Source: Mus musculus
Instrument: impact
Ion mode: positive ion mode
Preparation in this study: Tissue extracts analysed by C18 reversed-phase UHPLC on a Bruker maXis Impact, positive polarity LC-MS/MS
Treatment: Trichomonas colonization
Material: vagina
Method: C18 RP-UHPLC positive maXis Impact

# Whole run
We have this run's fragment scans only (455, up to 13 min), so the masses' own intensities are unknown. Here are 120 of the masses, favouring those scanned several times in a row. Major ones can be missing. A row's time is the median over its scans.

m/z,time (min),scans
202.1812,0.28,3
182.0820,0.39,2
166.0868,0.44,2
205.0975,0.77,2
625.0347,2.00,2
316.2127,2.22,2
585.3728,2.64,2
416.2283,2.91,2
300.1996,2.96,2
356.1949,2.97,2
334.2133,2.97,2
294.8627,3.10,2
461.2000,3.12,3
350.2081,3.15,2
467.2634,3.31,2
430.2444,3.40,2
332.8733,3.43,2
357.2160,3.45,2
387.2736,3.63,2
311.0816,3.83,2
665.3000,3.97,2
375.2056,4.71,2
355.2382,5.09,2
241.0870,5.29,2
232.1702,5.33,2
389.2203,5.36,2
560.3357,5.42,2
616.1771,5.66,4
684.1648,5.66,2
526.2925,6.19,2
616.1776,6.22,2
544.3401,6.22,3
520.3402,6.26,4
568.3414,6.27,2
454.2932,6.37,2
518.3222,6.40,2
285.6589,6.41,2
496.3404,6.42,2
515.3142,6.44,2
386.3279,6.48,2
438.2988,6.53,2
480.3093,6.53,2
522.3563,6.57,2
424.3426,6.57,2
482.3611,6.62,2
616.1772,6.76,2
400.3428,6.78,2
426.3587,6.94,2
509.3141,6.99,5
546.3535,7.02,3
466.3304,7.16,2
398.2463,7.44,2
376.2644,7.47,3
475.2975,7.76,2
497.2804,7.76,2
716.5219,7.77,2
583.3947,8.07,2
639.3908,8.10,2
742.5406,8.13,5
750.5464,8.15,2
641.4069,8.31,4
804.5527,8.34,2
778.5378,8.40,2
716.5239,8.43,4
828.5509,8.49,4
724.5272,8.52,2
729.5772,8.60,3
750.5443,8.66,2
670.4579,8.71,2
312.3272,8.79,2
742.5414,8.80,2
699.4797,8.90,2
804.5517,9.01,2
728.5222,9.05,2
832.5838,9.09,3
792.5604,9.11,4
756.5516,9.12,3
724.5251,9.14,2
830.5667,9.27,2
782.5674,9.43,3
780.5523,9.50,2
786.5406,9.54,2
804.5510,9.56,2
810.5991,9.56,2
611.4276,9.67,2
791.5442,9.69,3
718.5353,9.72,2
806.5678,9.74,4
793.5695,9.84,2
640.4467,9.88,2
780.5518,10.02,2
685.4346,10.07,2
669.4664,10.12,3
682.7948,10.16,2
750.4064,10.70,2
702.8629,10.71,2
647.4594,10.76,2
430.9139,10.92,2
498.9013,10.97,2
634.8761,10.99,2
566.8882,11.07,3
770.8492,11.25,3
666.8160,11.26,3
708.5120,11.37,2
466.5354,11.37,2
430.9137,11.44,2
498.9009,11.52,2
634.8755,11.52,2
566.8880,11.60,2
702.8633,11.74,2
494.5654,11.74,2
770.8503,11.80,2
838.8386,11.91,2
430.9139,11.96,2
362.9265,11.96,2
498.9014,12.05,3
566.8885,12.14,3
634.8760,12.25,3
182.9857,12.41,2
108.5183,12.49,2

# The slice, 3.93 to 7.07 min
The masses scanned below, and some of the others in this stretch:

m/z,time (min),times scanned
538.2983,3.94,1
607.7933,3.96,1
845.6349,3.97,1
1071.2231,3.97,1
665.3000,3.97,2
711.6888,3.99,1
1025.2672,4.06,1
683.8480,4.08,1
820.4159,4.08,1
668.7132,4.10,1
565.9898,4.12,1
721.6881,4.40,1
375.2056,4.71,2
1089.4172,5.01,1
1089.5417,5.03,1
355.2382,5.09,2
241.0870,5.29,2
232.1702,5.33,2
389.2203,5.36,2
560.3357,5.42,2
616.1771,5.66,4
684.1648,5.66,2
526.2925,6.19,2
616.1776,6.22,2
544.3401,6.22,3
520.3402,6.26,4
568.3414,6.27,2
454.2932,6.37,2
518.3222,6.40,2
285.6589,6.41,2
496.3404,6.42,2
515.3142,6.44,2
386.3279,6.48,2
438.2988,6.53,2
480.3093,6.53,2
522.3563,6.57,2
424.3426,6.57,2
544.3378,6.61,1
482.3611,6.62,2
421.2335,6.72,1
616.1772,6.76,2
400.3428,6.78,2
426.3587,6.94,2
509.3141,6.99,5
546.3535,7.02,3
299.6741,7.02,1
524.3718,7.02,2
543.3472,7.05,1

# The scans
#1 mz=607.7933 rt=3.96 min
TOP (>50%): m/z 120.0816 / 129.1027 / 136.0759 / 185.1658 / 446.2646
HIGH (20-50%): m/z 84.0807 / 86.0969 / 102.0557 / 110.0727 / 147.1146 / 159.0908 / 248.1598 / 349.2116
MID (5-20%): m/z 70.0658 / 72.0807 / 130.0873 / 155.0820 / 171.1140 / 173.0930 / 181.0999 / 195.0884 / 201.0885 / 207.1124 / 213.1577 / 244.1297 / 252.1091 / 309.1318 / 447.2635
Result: Low-mass fragments fit 130.0873 C6H12NO2+, 120.0816 C8H10N+, 102.0557 C4H8NO2+, 86.0969 C5H12N+, 84.0807 C5H10N+, 72.0807 C4H10N+, 70.0658 C4H8N+.

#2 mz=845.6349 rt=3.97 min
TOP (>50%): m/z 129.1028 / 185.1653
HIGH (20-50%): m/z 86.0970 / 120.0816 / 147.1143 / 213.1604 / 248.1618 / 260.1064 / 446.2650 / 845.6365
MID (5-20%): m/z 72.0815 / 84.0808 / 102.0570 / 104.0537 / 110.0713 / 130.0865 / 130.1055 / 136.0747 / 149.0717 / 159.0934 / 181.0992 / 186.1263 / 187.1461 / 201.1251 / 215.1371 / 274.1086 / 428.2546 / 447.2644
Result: Low-mass fragments fit 120.0816 C8H10N+, 110.0713 C5H8N3+, 86.0970 C5H12N+, 84.0808 C5H10N+, 72.0815 C4H10N+.

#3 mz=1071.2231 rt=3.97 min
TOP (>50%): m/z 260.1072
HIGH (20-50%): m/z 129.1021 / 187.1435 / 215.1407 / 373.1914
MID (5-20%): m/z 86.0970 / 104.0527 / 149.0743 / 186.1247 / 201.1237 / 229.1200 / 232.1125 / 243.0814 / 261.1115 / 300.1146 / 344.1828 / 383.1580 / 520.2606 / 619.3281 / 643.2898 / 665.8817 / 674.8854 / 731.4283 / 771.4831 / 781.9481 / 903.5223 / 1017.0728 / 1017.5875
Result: Low-mass fragments fit 86.0970 C5H12N+.

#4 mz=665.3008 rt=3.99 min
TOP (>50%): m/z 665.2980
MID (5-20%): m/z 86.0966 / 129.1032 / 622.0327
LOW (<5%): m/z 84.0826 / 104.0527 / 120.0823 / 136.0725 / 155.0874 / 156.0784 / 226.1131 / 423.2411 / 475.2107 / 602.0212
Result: Low-mass fragments fit 129.1032 C6H13N2O+, 120.0823 C8H10N+, 86.0966 C5H12N+.

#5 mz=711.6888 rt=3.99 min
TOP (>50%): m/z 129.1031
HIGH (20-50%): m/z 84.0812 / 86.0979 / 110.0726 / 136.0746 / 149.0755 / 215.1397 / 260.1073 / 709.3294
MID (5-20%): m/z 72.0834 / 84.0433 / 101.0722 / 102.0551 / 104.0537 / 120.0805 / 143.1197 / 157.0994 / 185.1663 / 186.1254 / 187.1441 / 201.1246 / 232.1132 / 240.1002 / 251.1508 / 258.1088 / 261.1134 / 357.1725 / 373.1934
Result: Low-mass fragments fit 102.0551 C4H8NO2+, 101.0722 C4H9N2O+, 86.0979 C5H12N+, 84.0812 C5H10N+.

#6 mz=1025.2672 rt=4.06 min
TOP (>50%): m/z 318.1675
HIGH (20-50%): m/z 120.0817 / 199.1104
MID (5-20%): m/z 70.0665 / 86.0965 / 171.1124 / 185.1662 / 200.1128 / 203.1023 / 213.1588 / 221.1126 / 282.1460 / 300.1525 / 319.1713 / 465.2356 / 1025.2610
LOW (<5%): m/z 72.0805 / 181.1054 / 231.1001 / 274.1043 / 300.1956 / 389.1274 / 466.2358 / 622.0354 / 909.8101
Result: Low-mass fragments fit 120.0817 C8H10N+, 86.0965 C5H12N+, 70.0665 C4H8N+.

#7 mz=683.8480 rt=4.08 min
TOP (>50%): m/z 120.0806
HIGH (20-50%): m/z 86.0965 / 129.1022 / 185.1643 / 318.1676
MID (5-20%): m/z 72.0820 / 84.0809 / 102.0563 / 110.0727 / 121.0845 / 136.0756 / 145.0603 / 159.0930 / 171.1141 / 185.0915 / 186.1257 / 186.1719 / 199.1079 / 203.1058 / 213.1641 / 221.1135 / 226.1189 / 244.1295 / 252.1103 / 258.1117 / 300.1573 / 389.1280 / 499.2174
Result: Low-mass fragments fit 145.0603 C5H9N2O3+, 102.0563 C4H8NO2+, 86.0965 C5H12N+, 84.0809 C5H10N+, 72.0820 C4H10N+.

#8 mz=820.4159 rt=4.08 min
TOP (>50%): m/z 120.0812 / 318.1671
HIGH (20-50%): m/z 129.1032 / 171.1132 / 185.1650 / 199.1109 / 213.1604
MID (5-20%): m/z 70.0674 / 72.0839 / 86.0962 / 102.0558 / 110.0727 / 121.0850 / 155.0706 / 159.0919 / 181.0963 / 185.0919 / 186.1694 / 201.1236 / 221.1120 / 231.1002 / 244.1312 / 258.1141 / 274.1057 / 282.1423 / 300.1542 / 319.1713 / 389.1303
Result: Low-mass fragments fit 159.0919 C10H11N2+, 129.1032 C6H13N2O+, 120.0812 C8H10N+, 102.0558 C4H8NO2+, 86.0962 C5H12N+.

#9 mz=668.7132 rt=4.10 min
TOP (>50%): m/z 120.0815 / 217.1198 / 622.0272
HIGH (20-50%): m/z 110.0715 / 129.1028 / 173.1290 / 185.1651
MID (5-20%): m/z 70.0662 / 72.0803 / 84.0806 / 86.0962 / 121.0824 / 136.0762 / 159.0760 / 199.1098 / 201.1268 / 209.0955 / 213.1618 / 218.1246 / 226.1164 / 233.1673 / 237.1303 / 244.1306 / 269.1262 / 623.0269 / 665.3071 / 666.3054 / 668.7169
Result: Low-mass fragments fit 120.0815 C8H10N+, 86.0962 C5H12N+, 84.0806 C5H10N+, 72.0803 C4H10N+, 70.0662 C4H8N+.

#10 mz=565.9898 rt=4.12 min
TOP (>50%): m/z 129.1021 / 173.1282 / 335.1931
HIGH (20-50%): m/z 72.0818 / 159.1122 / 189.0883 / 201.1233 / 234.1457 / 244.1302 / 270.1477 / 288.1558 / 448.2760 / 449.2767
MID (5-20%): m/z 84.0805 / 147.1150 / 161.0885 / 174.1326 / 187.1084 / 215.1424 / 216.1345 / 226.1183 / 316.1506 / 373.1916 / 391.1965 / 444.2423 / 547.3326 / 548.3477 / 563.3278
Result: Low-mass fragments fit 84.0805 C5H10N+, 72.0818 C4H10N+.

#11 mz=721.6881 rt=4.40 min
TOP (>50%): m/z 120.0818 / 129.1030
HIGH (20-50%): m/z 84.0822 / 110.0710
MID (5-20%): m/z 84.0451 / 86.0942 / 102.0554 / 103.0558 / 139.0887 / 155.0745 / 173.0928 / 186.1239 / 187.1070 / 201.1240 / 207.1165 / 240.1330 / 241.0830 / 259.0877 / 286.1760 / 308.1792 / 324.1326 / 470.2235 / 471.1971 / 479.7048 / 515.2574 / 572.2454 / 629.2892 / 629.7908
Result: Low-mass fragments fit 120.0818 C8H10N+, 102.0554 C4H8NO2+, 84.0822 C5H10N+, 84.0451 C4H6NO+.

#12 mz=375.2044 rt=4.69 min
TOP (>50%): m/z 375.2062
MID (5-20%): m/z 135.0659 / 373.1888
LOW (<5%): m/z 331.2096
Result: Tentative composition C24H27N2O2+. This scan alone may not settle the call.

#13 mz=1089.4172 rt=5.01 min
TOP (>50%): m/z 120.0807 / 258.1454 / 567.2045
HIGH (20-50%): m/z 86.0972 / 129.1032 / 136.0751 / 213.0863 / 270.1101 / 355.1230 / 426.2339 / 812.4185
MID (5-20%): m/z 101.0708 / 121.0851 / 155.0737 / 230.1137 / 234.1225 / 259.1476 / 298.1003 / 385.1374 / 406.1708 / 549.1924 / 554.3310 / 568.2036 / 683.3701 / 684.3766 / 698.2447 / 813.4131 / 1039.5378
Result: Low-mass fragments fit 129.1032 C6H13N2O+, 120.0807 C8H10N+, 101.0708 C4H9N2O+, 86.0972 C5H12N+.

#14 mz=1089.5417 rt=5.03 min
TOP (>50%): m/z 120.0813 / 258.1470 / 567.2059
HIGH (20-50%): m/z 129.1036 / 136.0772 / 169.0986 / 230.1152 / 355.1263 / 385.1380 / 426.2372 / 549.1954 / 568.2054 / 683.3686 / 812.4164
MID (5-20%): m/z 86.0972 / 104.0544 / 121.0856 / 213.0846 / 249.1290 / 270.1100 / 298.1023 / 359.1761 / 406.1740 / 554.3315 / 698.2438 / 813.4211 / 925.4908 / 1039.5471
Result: Low-mass fragments fit 136.0772 C8H10NO+, 129.1036 C6H13N2O+, 120.0813 C8H10N+, 86.0972 C5H12N+.

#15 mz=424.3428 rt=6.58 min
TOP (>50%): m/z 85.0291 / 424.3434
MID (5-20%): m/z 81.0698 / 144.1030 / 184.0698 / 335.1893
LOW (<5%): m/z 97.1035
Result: Composition C25H46NO4+; not identified further. Class: Fatty Acyls.
Annotated peaks:
81.0698 C6H9+
85.0291 C4H5O2+
144.1030 C7H14NO2+
424.3434 C25H46NO4+ (precursor)

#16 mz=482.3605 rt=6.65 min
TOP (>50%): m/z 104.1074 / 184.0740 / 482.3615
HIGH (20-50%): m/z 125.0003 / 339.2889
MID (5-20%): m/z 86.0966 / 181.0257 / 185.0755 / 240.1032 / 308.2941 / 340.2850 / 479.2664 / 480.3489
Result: Likely the lipid LPC O-16:0 (C24H52NO6P, [M+H]+).
Annotated peaks:
86.0966 C5H12N+
104.1074 C5H14NO+
125.0003 C2H6O4P+
181.0257 C5H10O5P+
184.0740 C5H15NO4P+
339.2889 C21H39O3+
482.3615 C24H53NO6P+ (precursor)

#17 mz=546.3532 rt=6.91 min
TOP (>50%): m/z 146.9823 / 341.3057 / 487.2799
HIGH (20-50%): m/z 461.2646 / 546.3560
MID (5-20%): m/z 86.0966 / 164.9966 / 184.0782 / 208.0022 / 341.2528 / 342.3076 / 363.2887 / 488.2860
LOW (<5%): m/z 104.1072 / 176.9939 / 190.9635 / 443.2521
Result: Likely the lipid LPC 18:0 (C26H54NO7P, [M+Na]+).
Annotated peaks:
86.0966 C5H12N+
104.1072 C5H14NO+
146.9823 C2H5NaO4P+
164.9966 C4H6O5P+
176.9939 C3H7NaO5P+
341.3057 C21H41O3+
443.2521 C21H41NaO6P+
461.2646 C21H43NaO7P+ (loss of C5H11N)
487.2799 C23H45NaO7P+ (loss of C3H9N)
546.3560 C26H54NNaO7P+ (precursor)

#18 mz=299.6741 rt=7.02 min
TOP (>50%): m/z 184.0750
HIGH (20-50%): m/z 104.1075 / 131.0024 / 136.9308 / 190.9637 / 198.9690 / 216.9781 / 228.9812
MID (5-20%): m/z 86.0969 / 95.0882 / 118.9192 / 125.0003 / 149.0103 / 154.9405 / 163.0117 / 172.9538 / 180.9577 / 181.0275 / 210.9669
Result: Low-mass fragments fit 86.0969 C5H12N+.

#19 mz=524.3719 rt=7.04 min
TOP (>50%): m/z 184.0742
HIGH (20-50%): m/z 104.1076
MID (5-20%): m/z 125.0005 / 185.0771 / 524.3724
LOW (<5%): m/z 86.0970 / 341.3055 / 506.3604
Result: Comes out with scan 17, and the two masses fit one molecule, C26H54NO7P, as [M+Na]+ there and [M+H]+ here. Level 3: LPC 18:0 | C26H54NO7P | [M+H]+.
Annotated peaks:
86.0970 C5H12N+
104.1076 C5H14NO+
125.0005 C2H6O4P+
184.0742 C5H15NO4P+
341.3055 C21H41O3+
524.3724 C26H55NO7P+ (precursor)

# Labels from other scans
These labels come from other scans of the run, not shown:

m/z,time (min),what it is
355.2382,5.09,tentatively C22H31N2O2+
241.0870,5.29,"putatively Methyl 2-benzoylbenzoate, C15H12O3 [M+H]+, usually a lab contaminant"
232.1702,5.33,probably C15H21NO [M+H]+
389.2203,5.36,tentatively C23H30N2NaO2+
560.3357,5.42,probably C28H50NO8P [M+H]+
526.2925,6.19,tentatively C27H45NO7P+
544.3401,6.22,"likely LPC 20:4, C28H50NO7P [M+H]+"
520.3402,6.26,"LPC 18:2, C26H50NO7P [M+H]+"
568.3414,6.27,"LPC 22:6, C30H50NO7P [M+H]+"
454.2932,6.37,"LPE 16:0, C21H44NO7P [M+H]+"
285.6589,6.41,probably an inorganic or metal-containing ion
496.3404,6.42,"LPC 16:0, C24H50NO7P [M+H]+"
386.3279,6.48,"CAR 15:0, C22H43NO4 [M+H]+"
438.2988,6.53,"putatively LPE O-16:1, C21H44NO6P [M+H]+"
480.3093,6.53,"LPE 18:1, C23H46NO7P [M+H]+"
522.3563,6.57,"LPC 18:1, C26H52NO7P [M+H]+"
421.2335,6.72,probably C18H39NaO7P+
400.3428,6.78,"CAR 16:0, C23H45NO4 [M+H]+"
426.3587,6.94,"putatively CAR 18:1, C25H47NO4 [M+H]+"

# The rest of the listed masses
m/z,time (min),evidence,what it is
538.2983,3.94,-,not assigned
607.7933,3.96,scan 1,not assigned
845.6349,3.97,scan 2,not assigned
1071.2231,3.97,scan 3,not assigned
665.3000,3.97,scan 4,not assigned
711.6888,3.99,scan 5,not assigned
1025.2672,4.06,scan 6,not assigned
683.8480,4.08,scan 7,not assigned
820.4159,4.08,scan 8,not assigned
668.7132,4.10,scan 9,not assigned
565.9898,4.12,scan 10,not assigned
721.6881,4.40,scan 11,not assigned
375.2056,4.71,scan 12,tentatively C24H27N2O2+
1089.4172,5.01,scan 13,not assigned
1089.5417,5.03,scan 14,not assigned
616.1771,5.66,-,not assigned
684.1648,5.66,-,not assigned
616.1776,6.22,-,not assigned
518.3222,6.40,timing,probably [M+Na]+ of the molecule that gives 496.3404 (LPC 16:0)
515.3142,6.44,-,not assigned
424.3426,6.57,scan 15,C25H46NO4+
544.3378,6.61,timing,probably [M+Na]+ of the molecule that gives 522.3563 (LPC 18:1)
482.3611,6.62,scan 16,"likely LPC O-16:0, C24H52NO6P [M+H]+"
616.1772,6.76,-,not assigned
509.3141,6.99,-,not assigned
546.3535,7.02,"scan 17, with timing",probably [M+Na]+ of the molecule that gives 524.3718 (LPC 18:0)
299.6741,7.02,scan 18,not assigned
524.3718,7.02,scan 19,"LPC 18:0, C26H54NO7P [M+H]+"
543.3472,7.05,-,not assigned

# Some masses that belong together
- At 6.42 min, 2 masses probably come from one molecule, LPC 16:0 (C24H50NO7P): 496.3404 [M+H]+ and 518.3222 [M+Na]+.
- At 6.57 min, 2 masses probably come from one molecule, LPC 18:1 (C26H52NO7P): 522.3563 [M+H]+ and 544.3378 [M+Na]+.
- At 7.02 min, 2 masses probably come from one molecule, LPC 18:0 (C26H54NO7P): 524.3718 [M+H]+ and 546.3535 [M+Na]+.